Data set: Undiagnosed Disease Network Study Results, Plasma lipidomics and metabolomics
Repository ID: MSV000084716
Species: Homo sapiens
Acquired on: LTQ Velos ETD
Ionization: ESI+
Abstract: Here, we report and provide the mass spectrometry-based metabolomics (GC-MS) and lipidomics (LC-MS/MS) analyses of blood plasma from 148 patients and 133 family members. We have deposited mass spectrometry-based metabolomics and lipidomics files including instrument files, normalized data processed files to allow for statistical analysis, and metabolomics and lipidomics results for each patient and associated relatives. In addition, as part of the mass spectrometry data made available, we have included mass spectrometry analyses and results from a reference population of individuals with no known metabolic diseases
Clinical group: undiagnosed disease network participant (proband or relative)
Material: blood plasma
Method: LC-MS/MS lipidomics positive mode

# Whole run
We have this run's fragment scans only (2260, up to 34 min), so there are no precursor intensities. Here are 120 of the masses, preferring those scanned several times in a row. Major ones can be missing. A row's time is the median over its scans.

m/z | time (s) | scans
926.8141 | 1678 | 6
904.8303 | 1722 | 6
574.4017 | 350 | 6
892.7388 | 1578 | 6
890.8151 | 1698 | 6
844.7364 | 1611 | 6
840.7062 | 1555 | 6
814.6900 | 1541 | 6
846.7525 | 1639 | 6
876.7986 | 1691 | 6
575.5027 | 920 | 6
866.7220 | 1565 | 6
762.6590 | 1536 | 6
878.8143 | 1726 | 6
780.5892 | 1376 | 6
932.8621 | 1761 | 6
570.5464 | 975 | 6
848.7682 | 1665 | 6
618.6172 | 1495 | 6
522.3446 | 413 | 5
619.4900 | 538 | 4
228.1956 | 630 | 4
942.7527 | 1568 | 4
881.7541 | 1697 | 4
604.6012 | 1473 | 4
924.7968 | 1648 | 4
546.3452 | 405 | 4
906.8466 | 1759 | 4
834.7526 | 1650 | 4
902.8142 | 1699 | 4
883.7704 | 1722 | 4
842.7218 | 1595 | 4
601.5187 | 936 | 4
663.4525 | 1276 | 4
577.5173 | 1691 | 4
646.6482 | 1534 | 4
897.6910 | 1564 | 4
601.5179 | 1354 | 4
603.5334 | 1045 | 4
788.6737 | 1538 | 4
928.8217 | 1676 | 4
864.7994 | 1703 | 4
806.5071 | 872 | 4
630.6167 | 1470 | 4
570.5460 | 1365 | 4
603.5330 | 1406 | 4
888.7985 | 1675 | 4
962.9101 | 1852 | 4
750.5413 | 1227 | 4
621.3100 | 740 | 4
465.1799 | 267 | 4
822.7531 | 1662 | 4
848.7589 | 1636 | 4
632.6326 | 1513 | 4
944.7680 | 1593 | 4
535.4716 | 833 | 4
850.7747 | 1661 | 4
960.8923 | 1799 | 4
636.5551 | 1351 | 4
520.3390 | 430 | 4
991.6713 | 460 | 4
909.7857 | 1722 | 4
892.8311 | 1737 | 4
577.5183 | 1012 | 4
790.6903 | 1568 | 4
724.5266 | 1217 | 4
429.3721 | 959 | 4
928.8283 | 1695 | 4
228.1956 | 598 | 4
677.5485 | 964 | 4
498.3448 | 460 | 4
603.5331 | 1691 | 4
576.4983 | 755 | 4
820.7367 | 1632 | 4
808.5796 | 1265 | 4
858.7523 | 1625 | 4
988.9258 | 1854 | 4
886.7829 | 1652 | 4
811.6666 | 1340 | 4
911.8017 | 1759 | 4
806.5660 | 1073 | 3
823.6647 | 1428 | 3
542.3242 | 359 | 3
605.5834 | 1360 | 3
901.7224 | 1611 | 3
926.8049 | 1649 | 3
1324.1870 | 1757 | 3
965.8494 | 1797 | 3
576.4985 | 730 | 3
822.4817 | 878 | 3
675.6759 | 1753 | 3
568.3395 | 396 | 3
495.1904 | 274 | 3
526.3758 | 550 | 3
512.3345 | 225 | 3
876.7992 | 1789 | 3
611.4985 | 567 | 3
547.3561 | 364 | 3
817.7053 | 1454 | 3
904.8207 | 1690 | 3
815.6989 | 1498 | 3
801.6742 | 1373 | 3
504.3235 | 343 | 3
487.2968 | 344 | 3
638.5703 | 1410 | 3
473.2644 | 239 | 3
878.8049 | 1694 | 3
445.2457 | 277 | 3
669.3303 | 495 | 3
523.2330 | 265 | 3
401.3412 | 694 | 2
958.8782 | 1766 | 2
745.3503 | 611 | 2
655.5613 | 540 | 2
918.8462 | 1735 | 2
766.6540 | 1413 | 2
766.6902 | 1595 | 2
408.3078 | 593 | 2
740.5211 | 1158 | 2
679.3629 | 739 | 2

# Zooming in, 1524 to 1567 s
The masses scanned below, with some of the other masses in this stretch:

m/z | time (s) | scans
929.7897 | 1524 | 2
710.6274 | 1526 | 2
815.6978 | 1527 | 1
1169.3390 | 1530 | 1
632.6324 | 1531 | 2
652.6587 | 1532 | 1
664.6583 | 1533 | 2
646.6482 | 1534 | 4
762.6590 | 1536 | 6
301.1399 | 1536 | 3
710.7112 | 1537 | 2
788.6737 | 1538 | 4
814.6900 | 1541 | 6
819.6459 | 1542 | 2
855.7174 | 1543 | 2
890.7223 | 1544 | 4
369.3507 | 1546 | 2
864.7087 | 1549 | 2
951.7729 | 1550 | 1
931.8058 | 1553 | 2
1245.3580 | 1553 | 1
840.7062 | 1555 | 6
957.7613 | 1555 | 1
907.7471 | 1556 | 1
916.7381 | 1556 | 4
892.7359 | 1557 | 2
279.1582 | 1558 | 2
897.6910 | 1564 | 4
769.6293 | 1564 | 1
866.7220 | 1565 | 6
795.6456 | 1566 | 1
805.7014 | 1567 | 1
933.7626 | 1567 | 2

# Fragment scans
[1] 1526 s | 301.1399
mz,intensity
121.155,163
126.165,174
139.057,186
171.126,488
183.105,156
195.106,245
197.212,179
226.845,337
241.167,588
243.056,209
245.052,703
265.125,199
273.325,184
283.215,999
Ion formula probably C16H22NaO4+. This scan alone may not settle the call.

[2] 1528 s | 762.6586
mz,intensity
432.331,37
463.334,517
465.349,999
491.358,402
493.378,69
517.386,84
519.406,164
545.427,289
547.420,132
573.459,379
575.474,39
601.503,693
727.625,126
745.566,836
Composition C47H88NO6+; not identified further. This scan alone may not settle the call.

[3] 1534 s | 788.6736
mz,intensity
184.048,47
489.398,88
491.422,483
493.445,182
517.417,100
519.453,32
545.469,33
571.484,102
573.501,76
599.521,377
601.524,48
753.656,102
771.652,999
Composition C49H90NO6+; not identified further. This scan alone may not settle the call.

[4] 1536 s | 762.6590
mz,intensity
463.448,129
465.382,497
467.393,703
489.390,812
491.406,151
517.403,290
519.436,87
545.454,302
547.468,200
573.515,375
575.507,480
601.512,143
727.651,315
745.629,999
Ion formula probably C47H88NO6+.

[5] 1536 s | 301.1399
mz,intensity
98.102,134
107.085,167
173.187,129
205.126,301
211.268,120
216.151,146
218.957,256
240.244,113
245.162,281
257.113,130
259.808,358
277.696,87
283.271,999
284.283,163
Ion formula probably C16H22NaO4+. This scan alone may not settle the call.

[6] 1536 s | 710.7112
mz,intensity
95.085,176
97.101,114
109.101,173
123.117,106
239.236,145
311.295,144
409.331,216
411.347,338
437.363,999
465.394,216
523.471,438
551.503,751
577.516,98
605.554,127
Fragments with one fitting formula: 123.117 C9H15+, 109.101 C8H13+, 97.101 C7H13+, 95.085 C7H11+.

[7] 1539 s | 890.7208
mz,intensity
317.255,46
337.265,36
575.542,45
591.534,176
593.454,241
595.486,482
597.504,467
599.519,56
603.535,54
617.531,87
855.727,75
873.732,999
Ion formula probably C57H96NO6+.

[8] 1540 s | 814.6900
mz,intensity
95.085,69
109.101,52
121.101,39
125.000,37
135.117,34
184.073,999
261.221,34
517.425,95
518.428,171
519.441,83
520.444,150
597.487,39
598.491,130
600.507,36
Fragments with one fitting formula: 109.101 C8H13+, 95.085 C7H11+.

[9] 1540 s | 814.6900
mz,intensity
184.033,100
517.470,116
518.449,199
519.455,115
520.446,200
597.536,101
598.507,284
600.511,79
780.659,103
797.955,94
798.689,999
Ion formula probably C51H92NO6+.

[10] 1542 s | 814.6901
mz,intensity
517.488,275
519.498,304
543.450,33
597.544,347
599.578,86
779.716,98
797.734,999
Composition C51H92NO6+; not identified further. This scan alone may not settle the call. Much of the strong signal is not assigned to this ion.

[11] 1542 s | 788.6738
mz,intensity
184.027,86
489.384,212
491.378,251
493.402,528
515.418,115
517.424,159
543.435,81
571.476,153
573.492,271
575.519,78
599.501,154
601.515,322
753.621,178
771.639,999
Composition C49H90NO6+; not identified further.

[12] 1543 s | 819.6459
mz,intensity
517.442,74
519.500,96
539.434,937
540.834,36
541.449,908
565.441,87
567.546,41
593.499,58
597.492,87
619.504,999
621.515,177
Composition C51H88NaO6+; not identified further. This scan alone may not settle the call.

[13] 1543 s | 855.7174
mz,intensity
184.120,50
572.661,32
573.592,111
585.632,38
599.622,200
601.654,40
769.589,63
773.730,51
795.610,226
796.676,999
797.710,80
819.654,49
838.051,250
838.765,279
Ion formula probably C53H95N2O6+. This ion alone may not settle the call.

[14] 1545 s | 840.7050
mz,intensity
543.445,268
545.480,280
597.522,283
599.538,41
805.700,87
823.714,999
Ion formula probably C53H94NO6+. Much of the strong signal is not assigned to this ion.

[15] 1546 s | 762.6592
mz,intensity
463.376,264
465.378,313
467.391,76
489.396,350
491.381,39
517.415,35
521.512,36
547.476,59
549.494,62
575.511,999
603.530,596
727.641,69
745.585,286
Composition C47H88NO6+; not identified further.

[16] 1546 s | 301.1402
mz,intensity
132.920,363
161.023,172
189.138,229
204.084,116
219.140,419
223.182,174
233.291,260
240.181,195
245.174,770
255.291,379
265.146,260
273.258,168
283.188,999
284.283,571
Ion formula probably C16H22NaO4+. This scan alone may not settle the call. Much of the strong signal is not assigned to this ion.

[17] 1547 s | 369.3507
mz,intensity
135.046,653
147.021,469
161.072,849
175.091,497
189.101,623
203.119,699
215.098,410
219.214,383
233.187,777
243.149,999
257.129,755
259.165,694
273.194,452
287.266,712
Composition C27H45+; not identified further. This scan alone may not settle the call. Much of the strong signal is not assigned to this ion.

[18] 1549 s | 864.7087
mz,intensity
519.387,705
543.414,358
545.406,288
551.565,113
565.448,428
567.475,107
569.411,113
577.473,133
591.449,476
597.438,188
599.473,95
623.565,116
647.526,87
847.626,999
Ion formula probably C55H94NO6+. This scan alone may not settle the call.

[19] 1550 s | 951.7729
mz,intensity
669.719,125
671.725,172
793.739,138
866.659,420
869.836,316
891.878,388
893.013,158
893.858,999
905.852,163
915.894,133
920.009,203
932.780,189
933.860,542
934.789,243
Ion formula probably C59H103N2O7+. This ion alone may not settle the call.

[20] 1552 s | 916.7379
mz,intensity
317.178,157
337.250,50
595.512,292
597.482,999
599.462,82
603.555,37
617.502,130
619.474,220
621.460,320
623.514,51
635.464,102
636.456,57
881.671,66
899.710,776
Composition C59H98NO6+; not identified further. Estimated probability 0.93. Likely class: Glycerolipids.
Fragment ions:
  317.178: C22H23NO+•
  595.512: C43H65N+•
  617.502: C38H67NO5+•
  619.474: C41H63O4+
  635.464: C41H63O5+
  899.710: C59H95O6+ (NH3 lost)

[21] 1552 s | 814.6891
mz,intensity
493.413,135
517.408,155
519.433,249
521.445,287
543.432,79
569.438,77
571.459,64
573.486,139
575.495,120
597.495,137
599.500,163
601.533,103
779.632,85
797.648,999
Composition C51H92NO6+; not identified further.

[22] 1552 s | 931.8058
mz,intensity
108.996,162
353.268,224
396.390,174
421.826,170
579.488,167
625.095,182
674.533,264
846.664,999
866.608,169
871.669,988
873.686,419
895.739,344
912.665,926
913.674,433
Ion formula probably C57H107N2O7+. This ion alone may not settle the call.

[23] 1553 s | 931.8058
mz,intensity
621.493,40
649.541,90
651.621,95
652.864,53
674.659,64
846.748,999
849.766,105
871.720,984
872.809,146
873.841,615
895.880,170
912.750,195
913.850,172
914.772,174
Ion formula probably C57H107N2O7+. This ion alone may not settle the call.

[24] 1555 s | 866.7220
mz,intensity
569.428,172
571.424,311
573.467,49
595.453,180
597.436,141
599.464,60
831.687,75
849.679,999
Composition C55H96NO6+; not identified further. This scan alone may not settle the call.

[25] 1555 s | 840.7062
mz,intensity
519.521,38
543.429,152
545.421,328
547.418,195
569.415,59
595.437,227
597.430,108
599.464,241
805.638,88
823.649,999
Ion formula probably C53H94NO6+. Much of the strong signal is not assigned to this ion.

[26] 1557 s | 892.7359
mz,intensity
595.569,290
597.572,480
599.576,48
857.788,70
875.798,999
Ion formula probably C57H98NO6+. Much of the strong signal is not assigned to this ion.

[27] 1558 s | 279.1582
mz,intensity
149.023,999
Likely formula C16H22O4 ([M+H]+, ion C16H23O4+). Estimated probability 0.98. Likely class: Benzene and substituted derivatives.
Fragment ions:
  149.023: C8H5O3+ (C8H18O lost)

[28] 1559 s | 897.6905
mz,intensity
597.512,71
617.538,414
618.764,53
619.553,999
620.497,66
Composition C57H94NaO6+; not identified further. This scan alone may not settle the call.

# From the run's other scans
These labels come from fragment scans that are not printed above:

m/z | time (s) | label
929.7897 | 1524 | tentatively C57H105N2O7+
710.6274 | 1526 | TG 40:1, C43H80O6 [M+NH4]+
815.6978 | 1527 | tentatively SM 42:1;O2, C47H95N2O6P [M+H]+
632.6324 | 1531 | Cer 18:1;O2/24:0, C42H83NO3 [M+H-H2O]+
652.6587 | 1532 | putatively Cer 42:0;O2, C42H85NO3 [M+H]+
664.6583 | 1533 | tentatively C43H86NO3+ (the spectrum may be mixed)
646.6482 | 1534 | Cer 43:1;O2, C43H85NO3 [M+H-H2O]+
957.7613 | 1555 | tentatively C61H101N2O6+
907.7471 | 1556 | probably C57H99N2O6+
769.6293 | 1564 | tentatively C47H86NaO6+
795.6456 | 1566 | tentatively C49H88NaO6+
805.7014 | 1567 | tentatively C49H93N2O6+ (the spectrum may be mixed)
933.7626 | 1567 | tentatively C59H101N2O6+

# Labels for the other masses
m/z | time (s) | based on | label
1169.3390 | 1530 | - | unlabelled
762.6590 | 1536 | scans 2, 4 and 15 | probably C47H88NO6+
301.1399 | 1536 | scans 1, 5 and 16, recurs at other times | tentatively C16H22NaO4+ (perhaps background, or a peak's tail)
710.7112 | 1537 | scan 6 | unlabelled
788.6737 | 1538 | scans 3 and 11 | probably C49H90NO6+
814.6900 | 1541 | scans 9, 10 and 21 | tentatively C51H92NO6+
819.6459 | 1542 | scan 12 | probably C51H88NaO6+
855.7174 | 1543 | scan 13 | tentatively C53H95N2O6+
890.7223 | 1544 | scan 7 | tentatively C57H96NO6+
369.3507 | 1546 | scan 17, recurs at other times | probably C27H45+ (the spectrum may be mixed) (perhaps background, or a peak's tail)
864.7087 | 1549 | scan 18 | tentatively C55H94NO6+
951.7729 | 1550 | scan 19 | tentatively C59H103N2O7+
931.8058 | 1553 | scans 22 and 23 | tentatively C57H107N2O7+
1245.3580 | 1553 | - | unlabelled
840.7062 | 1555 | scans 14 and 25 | tentatively C53H94NO6+ (the spectrum may be mixed)
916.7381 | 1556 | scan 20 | C59H98NO6+
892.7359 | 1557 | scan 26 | tentatively C57H98NO6+ (the spectrum may be mixed)
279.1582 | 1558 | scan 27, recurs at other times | probably C16H22O4 [M+H]+ (perhaps background, or a peak's tail)
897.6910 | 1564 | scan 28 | probably C57H94NaO6+
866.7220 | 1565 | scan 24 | probably C55H96NO6+